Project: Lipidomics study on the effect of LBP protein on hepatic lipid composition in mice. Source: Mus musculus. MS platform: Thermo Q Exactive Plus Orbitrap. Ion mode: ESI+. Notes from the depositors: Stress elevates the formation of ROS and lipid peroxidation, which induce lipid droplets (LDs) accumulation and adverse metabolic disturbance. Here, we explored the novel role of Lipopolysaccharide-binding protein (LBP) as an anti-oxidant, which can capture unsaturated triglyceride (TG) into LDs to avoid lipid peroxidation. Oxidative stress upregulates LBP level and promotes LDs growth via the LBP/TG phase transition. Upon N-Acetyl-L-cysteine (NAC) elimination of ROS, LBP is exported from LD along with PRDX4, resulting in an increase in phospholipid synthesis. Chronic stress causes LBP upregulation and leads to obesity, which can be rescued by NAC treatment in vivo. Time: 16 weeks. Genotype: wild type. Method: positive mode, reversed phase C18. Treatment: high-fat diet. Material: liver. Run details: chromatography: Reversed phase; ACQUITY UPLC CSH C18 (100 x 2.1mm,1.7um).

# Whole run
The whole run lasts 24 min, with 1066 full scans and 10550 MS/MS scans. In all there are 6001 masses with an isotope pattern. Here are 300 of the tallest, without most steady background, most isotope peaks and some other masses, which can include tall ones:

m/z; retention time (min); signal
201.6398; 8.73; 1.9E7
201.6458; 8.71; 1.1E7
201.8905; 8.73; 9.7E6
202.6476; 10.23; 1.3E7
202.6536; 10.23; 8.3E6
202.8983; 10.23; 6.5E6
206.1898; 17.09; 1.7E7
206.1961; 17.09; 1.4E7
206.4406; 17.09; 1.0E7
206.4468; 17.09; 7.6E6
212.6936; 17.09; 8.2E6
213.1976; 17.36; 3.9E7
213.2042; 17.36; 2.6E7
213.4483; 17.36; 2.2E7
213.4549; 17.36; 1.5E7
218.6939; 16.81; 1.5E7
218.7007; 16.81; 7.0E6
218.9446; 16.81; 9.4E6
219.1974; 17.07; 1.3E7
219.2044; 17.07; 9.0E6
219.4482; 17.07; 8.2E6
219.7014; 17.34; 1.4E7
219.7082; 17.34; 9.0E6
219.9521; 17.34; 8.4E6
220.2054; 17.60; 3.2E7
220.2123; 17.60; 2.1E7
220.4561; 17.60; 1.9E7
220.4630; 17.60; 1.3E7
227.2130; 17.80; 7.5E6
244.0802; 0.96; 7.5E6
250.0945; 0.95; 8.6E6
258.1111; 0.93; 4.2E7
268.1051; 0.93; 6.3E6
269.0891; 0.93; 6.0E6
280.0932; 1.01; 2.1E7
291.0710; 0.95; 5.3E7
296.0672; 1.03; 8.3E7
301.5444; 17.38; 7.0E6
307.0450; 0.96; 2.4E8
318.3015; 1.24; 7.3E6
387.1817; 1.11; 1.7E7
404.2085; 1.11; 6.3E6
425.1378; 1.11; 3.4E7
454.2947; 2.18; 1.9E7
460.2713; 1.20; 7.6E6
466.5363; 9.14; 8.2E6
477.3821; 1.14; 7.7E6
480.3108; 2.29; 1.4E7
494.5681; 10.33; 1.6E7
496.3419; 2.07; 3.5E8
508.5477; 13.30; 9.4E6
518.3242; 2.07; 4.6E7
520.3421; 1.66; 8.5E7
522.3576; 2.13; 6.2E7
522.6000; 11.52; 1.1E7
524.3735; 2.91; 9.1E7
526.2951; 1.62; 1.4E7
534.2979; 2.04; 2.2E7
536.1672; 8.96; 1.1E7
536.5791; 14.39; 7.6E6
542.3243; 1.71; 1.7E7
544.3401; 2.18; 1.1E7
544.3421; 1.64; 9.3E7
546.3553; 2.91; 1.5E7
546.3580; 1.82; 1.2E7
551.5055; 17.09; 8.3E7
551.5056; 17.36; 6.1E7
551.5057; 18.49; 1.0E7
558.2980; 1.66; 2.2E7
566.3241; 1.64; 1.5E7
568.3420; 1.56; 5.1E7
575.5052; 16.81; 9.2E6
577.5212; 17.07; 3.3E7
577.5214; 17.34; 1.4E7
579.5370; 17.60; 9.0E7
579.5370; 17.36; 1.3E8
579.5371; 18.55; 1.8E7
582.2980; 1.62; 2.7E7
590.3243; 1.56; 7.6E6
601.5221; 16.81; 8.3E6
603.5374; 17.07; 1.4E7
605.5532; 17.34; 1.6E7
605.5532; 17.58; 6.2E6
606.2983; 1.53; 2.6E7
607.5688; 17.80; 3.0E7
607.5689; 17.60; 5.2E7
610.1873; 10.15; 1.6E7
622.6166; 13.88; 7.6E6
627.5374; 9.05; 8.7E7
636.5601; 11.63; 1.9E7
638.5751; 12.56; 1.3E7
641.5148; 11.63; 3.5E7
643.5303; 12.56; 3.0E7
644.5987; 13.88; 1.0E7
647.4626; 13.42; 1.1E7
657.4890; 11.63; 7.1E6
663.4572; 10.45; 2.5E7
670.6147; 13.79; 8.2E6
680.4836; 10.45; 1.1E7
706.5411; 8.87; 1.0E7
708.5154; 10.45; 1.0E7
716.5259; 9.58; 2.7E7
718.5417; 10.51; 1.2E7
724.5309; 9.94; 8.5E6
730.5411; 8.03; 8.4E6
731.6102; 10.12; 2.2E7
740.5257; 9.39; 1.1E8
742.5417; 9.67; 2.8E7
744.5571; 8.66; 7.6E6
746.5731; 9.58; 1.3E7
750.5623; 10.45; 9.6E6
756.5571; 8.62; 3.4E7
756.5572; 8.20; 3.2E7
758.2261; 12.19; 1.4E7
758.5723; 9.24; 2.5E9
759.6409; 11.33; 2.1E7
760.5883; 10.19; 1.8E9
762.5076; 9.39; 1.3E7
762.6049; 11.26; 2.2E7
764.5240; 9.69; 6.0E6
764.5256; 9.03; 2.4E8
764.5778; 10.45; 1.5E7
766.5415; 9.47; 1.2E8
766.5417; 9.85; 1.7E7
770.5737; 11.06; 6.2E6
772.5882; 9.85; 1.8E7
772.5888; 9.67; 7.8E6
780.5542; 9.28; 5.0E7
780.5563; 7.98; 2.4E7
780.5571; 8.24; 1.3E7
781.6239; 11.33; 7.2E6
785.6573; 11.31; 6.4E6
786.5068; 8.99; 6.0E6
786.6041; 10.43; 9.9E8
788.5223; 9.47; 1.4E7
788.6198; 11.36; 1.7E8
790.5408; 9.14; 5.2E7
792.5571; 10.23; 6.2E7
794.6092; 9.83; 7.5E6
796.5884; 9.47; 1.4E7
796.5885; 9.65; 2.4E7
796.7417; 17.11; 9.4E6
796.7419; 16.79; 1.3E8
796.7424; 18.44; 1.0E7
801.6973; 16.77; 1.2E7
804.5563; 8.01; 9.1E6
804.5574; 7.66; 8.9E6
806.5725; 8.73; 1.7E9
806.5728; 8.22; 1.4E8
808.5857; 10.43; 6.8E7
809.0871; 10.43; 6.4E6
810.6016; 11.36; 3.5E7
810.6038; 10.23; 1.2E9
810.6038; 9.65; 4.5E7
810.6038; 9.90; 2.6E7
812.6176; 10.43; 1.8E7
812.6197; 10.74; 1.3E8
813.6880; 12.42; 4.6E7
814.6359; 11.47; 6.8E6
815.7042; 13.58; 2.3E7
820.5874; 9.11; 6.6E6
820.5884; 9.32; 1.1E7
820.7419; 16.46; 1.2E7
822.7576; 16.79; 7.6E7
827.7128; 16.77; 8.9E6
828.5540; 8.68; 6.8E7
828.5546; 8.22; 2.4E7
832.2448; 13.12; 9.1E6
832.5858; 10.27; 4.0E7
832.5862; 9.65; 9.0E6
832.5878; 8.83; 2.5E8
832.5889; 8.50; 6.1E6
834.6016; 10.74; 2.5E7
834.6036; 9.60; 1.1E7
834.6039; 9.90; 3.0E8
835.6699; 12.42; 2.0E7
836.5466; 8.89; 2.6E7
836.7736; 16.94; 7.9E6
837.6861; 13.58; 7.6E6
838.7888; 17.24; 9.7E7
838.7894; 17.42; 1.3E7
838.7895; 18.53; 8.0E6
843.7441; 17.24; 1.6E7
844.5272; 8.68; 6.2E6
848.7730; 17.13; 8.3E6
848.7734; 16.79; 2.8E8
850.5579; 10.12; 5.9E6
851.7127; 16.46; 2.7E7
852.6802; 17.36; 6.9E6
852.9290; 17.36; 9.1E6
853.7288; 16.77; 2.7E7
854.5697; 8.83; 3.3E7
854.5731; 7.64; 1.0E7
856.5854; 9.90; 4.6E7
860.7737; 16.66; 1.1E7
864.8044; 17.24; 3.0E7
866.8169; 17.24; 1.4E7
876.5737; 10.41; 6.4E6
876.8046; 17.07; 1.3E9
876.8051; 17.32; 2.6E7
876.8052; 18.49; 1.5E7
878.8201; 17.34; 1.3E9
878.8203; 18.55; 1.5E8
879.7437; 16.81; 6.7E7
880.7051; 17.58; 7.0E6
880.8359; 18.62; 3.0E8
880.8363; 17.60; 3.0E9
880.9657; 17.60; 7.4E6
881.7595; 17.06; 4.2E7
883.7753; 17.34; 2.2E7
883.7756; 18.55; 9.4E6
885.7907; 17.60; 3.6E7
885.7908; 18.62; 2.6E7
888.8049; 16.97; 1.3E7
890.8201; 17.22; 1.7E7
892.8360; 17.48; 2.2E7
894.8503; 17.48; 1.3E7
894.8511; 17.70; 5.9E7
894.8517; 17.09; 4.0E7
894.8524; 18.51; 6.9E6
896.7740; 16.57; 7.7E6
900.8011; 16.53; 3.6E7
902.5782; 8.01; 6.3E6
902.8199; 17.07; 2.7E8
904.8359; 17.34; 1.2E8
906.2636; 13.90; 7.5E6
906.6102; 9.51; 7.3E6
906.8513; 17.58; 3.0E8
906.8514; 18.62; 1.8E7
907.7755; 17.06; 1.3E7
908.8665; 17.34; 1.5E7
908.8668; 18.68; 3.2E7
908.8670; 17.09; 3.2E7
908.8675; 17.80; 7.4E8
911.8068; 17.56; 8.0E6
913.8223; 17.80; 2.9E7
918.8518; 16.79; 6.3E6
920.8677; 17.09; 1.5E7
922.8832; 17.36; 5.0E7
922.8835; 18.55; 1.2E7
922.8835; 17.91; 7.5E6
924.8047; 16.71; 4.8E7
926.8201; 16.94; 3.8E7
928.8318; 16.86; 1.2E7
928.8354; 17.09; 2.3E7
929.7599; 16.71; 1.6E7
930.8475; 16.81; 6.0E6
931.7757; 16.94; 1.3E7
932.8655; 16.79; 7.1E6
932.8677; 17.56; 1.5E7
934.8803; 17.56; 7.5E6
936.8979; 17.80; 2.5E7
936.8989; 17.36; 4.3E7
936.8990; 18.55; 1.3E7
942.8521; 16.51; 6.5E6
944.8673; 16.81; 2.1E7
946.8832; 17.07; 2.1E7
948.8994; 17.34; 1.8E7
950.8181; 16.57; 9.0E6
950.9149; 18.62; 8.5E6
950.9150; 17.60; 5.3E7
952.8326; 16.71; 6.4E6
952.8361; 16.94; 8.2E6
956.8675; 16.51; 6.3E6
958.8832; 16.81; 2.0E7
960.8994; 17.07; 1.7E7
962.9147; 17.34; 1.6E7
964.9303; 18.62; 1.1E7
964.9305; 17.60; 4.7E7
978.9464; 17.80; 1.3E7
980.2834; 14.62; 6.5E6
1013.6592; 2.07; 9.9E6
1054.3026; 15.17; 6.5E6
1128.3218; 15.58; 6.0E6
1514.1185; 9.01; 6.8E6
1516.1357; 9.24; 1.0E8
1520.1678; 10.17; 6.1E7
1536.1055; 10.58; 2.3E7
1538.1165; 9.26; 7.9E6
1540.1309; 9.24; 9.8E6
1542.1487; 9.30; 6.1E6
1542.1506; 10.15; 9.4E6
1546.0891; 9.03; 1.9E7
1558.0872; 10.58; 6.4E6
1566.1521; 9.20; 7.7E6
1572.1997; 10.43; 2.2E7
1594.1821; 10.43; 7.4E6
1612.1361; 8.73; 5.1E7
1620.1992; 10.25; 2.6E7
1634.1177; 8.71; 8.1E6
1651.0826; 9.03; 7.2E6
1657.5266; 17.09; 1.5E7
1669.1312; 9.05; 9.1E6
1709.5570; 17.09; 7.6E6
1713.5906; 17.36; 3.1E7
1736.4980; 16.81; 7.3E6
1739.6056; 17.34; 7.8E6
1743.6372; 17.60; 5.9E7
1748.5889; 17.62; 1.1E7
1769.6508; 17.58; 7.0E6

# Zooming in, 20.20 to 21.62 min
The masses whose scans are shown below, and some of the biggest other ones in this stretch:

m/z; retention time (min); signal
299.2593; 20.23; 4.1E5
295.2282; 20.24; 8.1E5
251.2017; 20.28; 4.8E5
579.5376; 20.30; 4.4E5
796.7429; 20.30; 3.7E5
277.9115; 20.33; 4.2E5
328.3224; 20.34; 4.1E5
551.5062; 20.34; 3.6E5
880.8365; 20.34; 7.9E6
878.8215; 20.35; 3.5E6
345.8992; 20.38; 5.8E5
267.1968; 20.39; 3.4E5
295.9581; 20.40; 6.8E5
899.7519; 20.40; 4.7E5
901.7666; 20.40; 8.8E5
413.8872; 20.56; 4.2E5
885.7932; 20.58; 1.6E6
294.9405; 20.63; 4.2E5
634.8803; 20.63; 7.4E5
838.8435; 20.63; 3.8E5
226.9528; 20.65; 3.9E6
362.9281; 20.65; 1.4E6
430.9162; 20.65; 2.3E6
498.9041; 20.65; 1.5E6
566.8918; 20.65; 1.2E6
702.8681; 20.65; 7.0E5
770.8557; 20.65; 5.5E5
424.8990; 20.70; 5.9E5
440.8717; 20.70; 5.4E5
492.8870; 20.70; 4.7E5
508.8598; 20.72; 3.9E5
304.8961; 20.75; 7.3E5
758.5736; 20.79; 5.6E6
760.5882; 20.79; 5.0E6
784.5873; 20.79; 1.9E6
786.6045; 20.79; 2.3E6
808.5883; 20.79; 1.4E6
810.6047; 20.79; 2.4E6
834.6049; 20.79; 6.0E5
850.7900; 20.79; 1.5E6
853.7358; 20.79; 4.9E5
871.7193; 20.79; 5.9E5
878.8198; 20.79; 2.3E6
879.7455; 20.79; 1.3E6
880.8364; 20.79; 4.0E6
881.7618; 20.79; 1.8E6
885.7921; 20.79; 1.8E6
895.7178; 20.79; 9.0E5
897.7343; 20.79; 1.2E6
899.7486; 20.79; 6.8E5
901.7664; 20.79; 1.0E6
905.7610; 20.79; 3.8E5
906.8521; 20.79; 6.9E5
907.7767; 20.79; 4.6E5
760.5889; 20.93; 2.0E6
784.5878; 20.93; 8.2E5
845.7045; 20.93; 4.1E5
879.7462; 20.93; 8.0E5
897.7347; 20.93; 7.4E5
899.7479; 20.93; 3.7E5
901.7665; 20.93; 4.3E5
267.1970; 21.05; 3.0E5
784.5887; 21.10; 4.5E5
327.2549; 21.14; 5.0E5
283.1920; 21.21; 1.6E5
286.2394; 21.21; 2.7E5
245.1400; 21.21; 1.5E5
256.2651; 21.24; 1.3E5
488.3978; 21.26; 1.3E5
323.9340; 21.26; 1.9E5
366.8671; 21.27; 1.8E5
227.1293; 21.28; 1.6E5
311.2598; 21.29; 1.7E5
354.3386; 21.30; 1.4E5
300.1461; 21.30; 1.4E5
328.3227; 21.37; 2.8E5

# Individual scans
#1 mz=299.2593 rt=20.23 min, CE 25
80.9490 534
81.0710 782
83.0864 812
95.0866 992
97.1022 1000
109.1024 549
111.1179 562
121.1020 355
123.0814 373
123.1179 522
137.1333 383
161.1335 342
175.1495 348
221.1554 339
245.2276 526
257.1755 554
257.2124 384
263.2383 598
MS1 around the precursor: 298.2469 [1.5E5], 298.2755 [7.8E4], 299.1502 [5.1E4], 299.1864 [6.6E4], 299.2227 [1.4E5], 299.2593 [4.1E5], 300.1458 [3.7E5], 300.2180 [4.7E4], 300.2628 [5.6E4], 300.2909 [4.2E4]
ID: Composition C18H35O3+; not identified further. (p = 1.00).
Annotated peaks: 81.0710 = C6H9+; 83.0864 = C6H11+; 95.0866 = C7H11+; 97.1022 = C7H13+; 109.1024 = C8H13+; 111.1179 = C8H15+; 121.1020 = C9H13+; 123.0814 = C8H11O+; 123.1179 = C9H15+; 137.1333 = C10H17+; 161.1335 = C12H17+; 245.2276 = C18H29+ (loss of 3 H2O); 257.2124 = C15H29O3+ (loss of C3H6); 263.2383 = C18H31O+ (loss of 2 H2O)

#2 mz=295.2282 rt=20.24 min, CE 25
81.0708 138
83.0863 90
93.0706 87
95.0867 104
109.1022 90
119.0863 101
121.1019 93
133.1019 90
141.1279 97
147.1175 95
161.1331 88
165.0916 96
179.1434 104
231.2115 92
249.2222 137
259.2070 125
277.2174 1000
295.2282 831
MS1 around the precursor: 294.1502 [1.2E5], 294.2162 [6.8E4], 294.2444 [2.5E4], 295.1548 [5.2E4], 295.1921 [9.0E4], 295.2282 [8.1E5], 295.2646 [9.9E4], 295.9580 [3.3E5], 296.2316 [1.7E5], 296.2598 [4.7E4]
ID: Composition C18H31O3+; not identified further. (p = 1.00).
Annotated peaks: 81.0708 = C6H9+; 83.0863 = C6H11+; 93.0706 = C7H9+; 95.0867 = C7H11+; 109.1022 = C8H13+; 119.0863 = C9H11+; 121.1019 = C9H13+; 133.1019 = C10H13+; 141.1279 = C9H17O+; 147.1175 = C11H15+; 161.1331 = C12H17+; 165.0916 = C10H13O2+; 259.2070 = C18H27O+ (loss of 2 H2O); 277.2174 = C18H29O2+ (loss of H2O); 295.2282 = precursor

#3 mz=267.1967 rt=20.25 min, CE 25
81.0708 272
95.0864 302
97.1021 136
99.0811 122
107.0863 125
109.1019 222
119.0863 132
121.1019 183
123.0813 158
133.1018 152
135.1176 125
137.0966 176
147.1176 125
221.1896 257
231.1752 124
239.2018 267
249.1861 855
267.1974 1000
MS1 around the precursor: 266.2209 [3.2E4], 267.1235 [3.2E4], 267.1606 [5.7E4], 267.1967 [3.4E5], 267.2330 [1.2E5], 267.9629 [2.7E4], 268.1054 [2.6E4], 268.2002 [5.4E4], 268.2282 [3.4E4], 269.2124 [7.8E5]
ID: Composition C16H27O3+; not identified further. (p = 1.00).
Annotated peaks: 81.0708 = C6H9+; 95.0864 = C7H11+; 97.1021 = C7H13+; 99.0811 = C6H11O+; 107.0863 = C8H11+; 109.1019 = C8H13+; 119.0863 = C9H11+; 121.1019 = C9H13+; 123.0813 = C8H11O+; 133.1018 = C10H13+; 135.1176 = C10H15+; 137.0966 = C9H13O+; 147.1176 = C11H15+; 239.2018 = C15H27O2+ (loss of CO); 249.1861 = C16H25O2+ (loss of H2O); 267.1974 = precursor

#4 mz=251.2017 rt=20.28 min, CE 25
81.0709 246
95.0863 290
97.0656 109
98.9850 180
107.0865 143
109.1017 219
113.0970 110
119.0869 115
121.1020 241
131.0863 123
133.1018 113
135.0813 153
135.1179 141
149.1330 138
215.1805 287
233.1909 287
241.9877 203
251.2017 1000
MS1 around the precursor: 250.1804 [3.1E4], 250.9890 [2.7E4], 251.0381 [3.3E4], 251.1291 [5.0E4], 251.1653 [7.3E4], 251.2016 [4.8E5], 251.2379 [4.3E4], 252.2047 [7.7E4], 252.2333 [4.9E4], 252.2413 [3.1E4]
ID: Composition C16H27O2+; not identified further. (p = 1.00).
Annotated peaks: 81.0709 = C6H9+; 95.0863 = C7H11+; 97.0656 = C6H9O+; 107.0865 = C8H11+; 109.1017 = C8H13+; 113.0970 = C7H13O+; 119.0869 = C9H11+; 121.1020 = C9H13+; 131.0863 = C10H11+; 133.1018 = C10H13+; 135.0813 = C9H11O+; 135.1179 = C10H15+; 149.1330 = C11H17+; 215.1805 = C16H23+ (loss of 2 H2O); 233.1909 = C16H25O+ (loss of H2O); 251.2017 = precursor

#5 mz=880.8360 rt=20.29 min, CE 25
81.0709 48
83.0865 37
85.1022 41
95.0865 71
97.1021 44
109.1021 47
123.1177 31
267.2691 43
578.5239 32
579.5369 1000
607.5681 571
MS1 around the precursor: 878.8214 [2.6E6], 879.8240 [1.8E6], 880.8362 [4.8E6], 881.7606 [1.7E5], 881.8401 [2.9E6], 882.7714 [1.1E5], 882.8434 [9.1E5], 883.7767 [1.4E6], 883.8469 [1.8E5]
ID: triacylglycerol; TG 52:0; C55H106O6; [M+NH4]+.
Annotated peaks: 81.0709 = C6H9+; 85.1022 = C6H13+; 95.0865 = C7H11+; 97.1021 = C7H13+; 109.1021 = C8H13+

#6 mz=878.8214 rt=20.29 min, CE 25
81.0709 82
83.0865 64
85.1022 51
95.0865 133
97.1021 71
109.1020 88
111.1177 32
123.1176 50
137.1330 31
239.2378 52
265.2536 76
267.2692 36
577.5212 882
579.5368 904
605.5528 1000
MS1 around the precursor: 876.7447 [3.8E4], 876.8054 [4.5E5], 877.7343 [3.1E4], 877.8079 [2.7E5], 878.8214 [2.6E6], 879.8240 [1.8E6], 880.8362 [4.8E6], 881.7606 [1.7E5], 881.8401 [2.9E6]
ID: Lipid: TG 52:1 (C55H104O6, [M+NH4]+).
Annotated peaks: 81.0709 = C6H9+; 83.0865 = C6H11+; 85.1022 = C6H13+; 95.0865 = C7H11+; 97.1021 = C7H13+; 109.1020 = C8H13+; 123.1176 = C9H15+; 605.5528 = C39H73O4+

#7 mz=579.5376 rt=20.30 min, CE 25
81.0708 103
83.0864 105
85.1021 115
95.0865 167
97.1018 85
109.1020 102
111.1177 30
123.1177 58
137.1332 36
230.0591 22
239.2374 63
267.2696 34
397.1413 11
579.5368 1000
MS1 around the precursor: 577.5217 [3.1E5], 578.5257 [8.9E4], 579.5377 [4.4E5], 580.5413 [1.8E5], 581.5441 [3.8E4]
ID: Composition C37H71O4+; not identified further. (p = 0.99). Class: Glycerolipids.
Annotated peaks: 81.0708 = C6H9+; 83.0864 = C6H11+; 85.1021 = C6H13+; 95.0865 = C7H11+; 97.1018 = C7H13+; 109.1020 = C8H13+; 111.1177 = C8H15+; 123.1177 = C9H15+; 137.1332 = C10H17+; 267.2696 = C18H35O+; 579.5368 = precursor

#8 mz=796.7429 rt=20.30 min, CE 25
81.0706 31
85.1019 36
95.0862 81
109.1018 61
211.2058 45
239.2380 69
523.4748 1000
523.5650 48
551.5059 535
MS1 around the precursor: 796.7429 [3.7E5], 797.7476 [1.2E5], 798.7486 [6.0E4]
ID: triacylglycerol; TG 46:0; C49H94O6; [M+NH4]+.
Annotated peaks: 95.0862 = C7H11+; 109.1018 = C8H13+; 239.2380 = C16H31O+; 523.4748 = C33H63O4+; 551.5059 = C35H67O4+

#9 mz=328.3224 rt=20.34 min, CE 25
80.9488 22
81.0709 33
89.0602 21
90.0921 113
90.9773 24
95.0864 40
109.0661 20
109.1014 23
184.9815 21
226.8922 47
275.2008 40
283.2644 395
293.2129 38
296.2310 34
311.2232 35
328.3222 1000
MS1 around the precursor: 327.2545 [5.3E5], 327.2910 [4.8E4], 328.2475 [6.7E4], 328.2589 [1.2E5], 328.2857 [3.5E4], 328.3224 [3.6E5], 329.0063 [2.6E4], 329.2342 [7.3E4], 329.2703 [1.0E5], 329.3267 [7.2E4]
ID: Composition C20H42NO2+; not identified further. (p = 0.99).
Possible structures for C20H41NO2 [M+H]+ (probability): 2-(dimethylamino)ethyl hexadecanoate, CCCCCCCCCCCCCCCC(=O)OCCN(C)C, p=0.25; 1-(dimethylamino)ethyl hexadecanoate, CCCCCCCCCCCCCCCC(=O)OC(C)N(C)C, p=0.07; N-ethyl-N-(2-hydroxyethyl)hexadecanamide, CCCCCCCCCCCCCCCC(=O)N(CC)CCO, p=0.06; something else, p=0.62
Annotated peaks: 81.0709 = C6H9+; 90.0921 = C4H12NO+; 95.0864 = C7H11+; 109.0661 = C7H9O+; 109.1014 = C8H13+; 283.2644 = C18H35O2+ (loss of C2H7N); 328.3222 = precursor

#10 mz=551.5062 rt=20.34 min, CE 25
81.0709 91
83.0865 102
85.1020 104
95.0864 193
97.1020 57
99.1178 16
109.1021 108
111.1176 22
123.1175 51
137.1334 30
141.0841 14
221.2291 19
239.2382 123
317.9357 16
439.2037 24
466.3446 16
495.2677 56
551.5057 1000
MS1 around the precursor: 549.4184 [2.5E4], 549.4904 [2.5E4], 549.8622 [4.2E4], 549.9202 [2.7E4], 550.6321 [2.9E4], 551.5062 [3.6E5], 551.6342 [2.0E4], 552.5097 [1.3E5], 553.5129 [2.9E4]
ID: Composition C35H67O4+; not identified further. (p = 1.00). Class: Glycerolipids.
Annotated peaks: 81.0709 = C6H9+; 83.0865 = C6H11+; 85.1020 = C6H13+; 95.0864 = C7H11+; 97.1020 = C7H13+; 99.1178 = C7H15+; 109.1021 = C8H13+; 111.1176 = C8H15+; 123.1175 = C9H15+; 137.1334 = C10H17+; 221.2291 = C16H29+; 239.2382 = C16H31O+; 551.5057 = precursor

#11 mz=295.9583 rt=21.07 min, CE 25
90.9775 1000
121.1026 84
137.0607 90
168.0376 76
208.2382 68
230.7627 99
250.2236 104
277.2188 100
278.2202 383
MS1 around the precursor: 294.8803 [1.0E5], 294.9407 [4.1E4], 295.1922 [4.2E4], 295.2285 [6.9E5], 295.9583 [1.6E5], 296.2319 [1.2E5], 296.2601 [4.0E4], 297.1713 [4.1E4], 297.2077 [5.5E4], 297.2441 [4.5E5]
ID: Reads as inorganic or metal-containing ion. This scan alone may not settle the call. (p = 0.78) The spectrum may be mixed.

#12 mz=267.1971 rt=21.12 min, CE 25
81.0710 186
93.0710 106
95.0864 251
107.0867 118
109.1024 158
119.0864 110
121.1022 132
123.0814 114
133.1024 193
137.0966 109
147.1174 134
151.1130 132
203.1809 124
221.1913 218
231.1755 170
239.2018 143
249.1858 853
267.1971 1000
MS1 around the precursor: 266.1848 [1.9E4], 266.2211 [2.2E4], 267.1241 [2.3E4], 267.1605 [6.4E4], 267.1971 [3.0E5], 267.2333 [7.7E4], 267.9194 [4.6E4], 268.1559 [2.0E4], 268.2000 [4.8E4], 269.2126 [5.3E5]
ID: Composition C16H27O3+; not identified further. (p = 1.00).
Annotated peaks: 81.0710 = C6H9+; 93.0710 = C7H9+; 95.0864 = C7H11+; 107.0867 = C8H11+; 109.1024 = C8H13+; 119.0864 = C9H11+; 121.1022 = C9H13+; 123.0814 = C8H11O+; 133.1024 = C10H13+; 137.0966 = C9H13O+; 147.1174 = C11H15+; 151.1130 = C10H15O+; 203.1809 = C15H23+ (loss of CH2O2 + H2O); 221.1913 = C15H25O+ (loss of CH2O2); 231.1755 = C16H23O+ (loss of 2 H2O); 239.2018 = C15H27O2+ (loss of CO); 267.1971 = precursor

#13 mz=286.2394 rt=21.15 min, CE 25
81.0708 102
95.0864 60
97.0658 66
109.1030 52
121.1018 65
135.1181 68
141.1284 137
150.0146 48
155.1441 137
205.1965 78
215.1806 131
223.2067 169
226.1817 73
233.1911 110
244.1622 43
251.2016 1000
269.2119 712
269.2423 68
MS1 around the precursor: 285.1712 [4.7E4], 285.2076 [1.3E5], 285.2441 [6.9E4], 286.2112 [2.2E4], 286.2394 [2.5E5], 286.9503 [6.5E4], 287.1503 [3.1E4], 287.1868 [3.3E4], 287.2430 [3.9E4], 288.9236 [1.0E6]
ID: C16H32NO3+; most likely C16H28O3 as [M+NH4]+. No structure assigned. (p = 0.86).
Annotated peaks: 81.0708 = C6H9+; 95.0864 = C7H11+; 97.0658 = C6H9O+; 109.1030 = C8H13+; 121.1018 = C9H13+; 135.1181 = C10H15+; 141.1284 = C9H17O+; 155.1441 = C10H19O+; 205.1965 = C15H25+; 215.1806 = C16H23+; 223.2067 = C15H27O+ (loss of CH5NO2); 226.1817 = C13H24NO2+ (loss of C3H8O); 233.1911 = C16H25O+ (loss of 2 H2O + NH3); 251.2016 = C16H27O2+ (loss of H2O + NH3)

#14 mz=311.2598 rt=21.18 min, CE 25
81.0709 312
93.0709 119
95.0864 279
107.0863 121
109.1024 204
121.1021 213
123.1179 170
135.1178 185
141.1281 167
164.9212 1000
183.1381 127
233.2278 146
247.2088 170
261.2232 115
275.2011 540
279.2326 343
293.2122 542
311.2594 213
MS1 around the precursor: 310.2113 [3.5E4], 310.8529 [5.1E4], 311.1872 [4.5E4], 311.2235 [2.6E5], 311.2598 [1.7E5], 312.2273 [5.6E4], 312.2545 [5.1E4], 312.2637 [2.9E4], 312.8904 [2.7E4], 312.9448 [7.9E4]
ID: Ion formula probably C19H35O3+. The call may need more than this one scan. The spectrum may be mixed.

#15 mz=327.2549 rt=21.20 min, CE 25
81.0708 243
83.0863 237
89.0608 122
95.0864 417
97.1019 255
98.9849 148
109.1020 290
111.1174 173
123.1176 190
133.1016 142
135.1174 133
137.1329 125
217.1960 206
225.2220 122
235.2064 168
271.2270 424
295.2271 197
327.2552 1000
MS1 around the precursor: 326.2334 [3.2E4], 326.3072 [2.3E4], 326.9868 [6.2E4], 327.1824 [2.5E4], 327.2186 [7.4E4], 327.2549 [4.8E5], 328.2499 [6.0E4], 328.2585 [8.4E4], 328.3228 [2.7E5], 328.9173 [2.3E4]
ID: Composition C19H35O4+; not identified further. This scan alone may not settle the call. (p = 0.95).
Annotated peaks: 81.0708 = C6H9+; 83.0863 = C6H11+; 95.0864 = C7H11+; 97.1019 = C7H13+; 109.1020 = C8H13+; 111.1174 = C8H15+; 123.1176 = C9H15+; 133.1016 = C10H13+; 135.1174 = C10H15+; 137.1329 = C10H17+; 217.1960 = C16H25+; 327.2552 = precursor

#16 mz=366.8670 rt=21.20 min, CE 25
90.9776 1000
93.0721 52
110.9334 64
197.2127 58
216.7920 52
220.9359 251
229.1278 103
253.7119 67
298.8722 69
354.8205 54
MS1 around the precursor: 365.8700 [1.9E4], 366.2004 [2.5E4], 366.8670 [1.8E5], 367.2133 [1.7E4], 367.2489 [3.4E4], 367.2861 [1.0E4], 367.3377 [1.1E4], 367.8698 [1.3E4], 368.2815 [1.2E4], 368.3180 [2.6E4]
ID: Reads as inorganic or metal-containing ion. This scan alone may not settle the call. (p = 0.78)

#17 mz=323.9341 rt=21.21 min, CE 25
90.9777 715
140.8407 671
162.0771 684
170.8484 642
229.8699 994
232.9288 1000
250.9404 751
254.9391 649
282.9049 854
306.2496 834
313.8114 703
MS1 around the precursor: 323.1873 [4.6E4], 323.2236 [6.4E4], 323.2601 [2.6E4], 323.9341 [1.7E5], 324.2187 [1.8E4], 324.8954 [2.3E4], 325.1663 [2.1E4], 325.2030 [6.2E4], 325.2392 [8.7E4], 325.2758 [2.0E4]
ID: Reads as inorganic or metal-containing ion. (p = 0.65)

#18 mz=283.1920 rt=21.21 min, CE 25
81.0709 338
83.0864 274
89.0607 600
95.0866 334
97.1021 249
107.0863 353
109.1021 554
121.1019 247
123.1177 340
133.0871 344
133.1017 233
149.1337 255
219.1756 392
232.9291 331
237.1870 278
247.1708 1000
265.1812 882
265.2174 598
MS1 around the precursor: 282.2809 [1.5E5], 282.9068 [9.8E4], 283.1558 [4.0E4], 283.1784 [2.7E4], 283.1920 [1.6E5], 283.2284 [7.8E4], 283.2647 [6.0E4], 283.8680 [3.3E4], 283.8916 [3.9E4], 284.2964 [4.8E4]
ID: C16H27O4+; most likely C16H26O4 as [M+H]+. No structure assigned. (p = 0.82) The spectrum may be mixed.
Annotated peaks: 81.0709 = C6H9+; 83.0864 = C6H11+; 95.0866 = C7H11+; 97.1021 = C7H13+; 107.0863 = C8H11+; 109.1021 = C8H13+; 121.1019 = C9H13+; 123.1177 = C9H15+; 133.1017 = C10H13+; 149.1337 = C11H17+; 219.1756 = C15H23O+ (loss of CH2O2 + H2O); 237.1870 = C15H25O2+ (loss of CH2O2); 247.1708 = C16H23O2+ (loss of 2 H2O); 265.1812 = C16H25O3+ (loss of H2O)

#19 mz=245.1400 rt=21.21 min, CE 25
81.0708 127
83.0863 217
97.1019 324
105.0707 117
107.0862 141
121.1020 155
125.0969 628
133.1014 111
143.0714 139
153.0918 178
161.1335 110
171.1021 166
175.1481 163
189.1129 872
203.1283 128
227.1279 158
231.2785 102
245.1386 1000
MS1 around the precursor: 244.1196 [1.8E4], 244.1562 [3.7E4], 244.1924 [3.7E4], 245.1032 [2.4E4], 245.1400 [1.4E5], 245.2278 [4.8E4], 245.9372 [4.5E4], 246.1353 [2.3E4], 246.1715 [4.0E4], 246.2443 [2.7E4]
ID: Losses from the precursor: C6H10O5 to 83.0863. Fragments with one fitting formula: 143.0714 C7H11O3+, 125.0969 C8H13O+, 121.1020 C9H13+, 107.0862 C8H11+, 97.1019 C7H13+, 83.0863 C6H11+, 81.0708 C6H9+.

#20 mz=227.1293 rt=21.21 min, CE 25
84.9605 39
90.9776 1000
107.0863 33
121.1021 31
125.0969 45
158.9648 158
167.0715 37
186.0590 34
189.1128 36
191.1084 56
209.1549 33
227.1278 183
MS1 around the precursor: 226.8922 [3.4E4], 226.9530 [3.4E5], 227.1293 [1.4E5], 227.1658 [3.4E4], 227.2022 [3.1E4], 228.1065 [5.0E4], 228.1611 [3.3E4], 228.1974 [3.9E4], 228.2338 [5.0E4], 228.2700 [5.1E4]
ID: Ion formula probably C12H19O4+. Some main peaks are unassigned, so the spectrum may be mixed. The spectrum may be mixed.

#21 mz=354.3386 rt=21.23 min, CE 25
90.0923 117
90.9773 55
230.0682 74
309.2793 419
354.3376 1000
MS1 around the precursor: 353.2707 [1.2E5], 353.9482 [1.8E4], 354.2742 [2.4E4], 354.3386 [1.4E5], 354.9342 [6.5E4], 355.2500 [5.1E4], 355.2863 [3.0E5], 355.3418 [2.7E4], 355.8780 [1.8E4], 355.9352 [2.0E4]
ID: Composition C22H44NO2+; not identified further. This scan alone may not settle the call.

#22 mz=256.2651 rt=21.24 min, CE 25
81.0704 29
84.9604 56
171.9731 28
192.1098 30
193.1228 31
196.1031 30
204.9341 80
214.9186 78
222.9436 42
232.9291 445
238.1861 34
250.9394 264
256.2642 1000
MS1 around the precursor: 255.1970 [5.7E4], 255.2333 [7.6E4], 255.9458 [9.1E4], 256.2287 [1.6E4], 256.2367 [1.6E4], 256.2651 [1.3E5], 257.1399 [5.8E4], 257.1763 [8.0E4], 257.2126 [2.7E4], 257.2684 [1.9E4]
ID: Reads as inorganic or metal-containing ion. (p = 0.80) The spectrum may be mixed.

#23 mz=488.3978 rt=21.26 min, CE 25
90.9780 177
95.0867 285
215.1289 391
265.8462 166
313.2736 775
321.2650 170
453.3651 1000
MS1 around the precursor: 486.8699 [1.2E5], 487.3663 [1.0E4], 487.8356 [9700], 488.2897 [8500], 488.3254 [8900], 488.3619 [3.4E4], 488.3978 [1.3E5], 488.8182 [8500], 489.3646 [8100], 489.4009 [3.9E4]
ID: Composition C27H54NO6+; not identified further. This scan alone may not settle the call.

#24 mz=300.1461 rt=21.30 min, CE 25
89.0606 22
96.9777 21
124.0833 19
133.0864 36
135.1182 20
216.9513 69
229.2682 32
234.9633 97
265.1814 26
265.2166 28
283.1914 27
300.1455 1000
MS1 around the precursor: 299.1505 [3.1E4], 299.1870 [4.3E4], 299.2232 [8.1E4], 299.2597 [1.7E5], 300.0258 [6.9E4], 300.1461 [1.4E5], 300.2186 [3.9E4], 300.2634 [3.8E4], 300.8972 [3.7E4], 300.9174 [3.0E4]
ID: Fragments with one fitting formula: 135.1182 C10H15+, 89.0606 C4H9O2+. Often a marker: 89.0606 (polyethylene glycol unit); isomers are possible. The spectrum may be mixed.

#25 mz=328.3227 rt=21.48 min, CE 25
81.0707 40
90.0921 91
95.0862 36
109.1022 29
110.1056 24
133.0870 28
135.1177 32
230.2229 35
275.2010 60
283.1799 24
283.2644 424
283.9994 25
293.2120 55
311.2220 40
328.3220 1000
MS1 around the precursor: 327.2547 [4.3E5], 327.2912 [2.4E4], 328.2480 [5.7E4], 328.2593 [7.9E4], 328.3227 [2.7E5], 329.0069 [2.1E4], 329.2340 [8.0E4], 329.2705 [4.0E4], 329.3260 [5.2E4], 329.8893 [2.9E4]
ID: Composition C20H42NO2+; not identified further. (p = 0.99).
Possible structures for C20H41NO2 [M+H]+ (probability): 2-(dimethylamino)ethyl hexadecanoate, CCCCCCCCCCCCCCCC(=O)OCCN(C)C, p=0.25; 1-(dimethylamino)ethyl hexadecanoate, CCCCCCCCCCCCCCCC(=O)OC(C)N(C)C, p=0.07; N-ethyl-N-(2-hydroxyethyl)hexadecanamide, CCCCCCCCCCCCCCCC(=O)N(CC)CCO, p=0.06; something else, p=0.62
Annotated peaks: 81.0707 = C6H9+; 90.0921 = C4H12NO+; 95.0862 = C7H11+; 109.1022 = C8H13+; 135.1177 = C10H15+; 283.2644 = C18H35O2+ (loss of C2H7N); 328.3220 = precursor

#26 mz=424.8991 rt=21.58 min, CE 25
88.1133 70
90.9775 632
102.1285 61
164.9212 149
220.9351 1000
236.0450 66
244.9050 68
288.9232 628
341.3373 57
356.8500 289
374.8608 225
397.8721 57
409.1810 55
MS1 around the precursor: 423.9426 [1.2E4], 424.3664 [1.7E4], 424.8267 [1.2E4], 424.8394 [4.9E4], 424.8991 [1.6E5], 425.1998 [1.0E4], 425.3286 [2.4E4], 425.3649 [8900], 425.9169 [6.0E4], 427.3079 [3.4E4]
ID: Fragments with one fitting formula: 102.1285 C6H16N+, 88.1133 C5H14N+.

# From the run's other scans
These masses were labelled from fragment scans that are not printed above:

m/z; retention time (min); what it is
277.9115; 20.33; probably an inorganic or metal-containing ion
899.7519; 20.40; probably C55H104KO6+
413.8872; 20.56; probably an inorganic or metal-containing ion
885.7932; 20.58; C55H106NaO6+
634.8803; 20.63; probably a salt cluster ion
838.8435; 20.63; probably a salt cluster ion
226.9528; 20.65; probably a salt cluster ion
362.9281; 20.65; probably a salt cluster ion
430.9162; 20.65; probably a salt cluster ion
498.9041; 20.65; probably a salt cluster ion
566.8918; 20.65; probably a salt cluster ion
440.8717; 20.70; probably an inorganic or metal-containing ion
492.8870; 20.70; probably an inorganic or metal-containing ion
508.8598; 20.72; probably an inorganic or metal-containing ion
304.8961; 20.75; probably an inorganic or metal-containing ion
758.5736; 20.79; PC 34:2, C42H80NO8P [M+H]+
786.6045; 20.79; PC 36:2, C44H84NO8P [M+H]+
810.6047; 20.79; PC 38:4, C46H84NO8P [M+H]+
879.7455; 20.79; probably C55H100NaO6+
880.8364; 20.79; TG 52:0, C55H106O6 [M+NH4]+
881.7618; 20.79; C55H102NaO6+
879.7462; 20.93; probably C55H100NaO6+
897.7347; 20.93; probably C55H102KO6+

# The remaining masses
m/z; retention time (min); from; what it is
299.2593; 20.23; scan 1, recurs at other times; C18H35O3+ (perhaps background, or a peak's tail)
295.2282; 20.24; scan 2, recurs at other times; C18H31O3+ (perhaps background, or a peak's tail)
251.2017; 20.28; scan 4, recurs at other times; C16H27O2+ (perhaps background, or a peak's tail)
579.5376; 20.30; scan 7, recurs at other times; C37H71O4+ (perhaps background, or a peak's tail)
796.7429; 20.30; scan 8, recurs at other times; TG 46:0, C49H94O6 [M+NH4]+ (perhaps background, or a peak's tail)
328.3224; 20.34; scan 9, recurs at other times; C20H42NO2+ (perhaps background, or a peak's tail)
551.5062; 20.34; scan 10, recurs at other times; C35H67O4+ (perhaps background, or a peak's tail)
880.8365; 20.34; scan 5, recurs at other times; TG 52:0, C55H106O6 [M+NH4]+ (perhaps background, or a peak's tail)
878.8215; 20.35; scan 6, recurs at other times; TG 52:1, C55H104O6 [M+NH4]+ (perhaps background, or a peak's tail)
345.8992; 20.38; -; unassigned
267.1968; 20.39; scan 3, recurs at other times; C16H27O3+ (perhaps background, or a peak's tail)
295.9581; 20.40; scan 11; probably an inorganic or metal-containing ion
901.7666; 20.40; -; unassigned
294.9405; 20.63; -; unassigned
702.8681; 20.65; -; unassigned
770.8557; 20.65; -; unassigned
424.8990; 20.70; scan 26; unassigned
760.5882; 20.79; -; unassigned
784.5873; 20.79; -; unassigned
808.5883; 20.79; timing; probably [M+Na]+ of the molecule that gives 786.6045 (PC 36:2)
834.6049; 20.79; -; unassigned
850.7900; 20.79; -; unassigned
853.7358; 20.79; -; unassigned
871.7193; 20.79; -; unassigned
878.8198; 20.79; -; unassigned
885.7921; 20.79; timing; probably [M+Na]+ of the molecule that gives 880.8364 (TG 52:0)
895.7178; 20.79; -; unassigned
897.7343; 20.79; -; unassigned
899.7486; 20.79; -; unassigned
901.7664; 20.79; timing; probably [M+K]+ of the molecule that gives 880.8364 (TG 52:0)
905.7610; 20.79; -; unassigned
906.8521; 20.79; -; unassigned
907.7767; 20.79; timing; probably [M+2Na-H]+ of the molecule that gives 880.8364 (TG 52:0)
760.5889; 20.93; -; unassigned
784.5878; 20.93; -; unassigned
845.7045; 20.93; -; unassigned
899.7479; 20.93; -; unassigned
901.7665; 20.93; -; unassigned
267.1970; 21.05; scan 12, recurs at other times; C16H27O3+ (perhaps background, or a peak's tail)
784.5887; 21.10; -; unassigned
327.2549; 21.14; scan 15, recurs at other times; probably C19H35O4+ (perhaps background, or a peak's tail)
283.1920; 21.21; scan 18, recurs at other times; probably C16H26O4 [M+H]+ (the spectrum may be mixed) (perhaps background, or a peak's tail)
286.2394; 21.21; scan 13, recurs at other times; probably C16H28O3 [M+NH4]+ (perhaps background, or a peak's tail)
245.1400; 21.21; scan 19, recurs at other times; unassigned (perhaps background, or a peak's tail)
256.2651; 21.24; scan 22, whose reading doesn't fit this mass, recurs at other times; unassigned (perhaps background, or a peak's tail)
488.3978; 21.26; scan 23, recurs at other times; probably C27H54NO6+ (perhaps background, or a peak's tail)
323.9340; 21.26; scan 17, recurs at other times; probably an inorganic or metal-containing ion (perhaps background, or a peak's tail)
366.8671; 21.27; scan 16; probably an inorganic or metal-containing ion
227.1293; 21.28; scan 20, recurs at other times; tentatively C12H19O4+ (the spectrum may be mixed) (perhaps background, or a peak's tail)
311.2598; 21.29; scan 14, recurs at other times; tentatively C19H35O3+ (the spectrum may be mixed) (perhaps background, or a peak's tail)
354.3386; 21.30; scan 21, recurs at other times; probably C22H44NO2+ (perhaps background, or a peak's tail)
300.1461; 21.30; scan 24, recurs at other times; unassigned (perhaps background, or a peak's tail)
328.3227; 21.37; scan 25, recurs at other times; C20H42NO2+ (perhaps background, or a peak's tail)

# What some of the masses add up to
- At 20.79 min, 4 masses probably come from one molecule, TG 52:0 (C55H106O6): 880.8364 [M+NH4]+, 885.7921 [M+Na]+, 901.7664 [M+K]+ and 907.7767 [M+2Na-H]+.
- At 20.79 min, 2 masses probably come from one molecule, PC 36:2 (C44H84NO8P): 786.6045 [M+H]+ and 808.5883 [M+Na]+.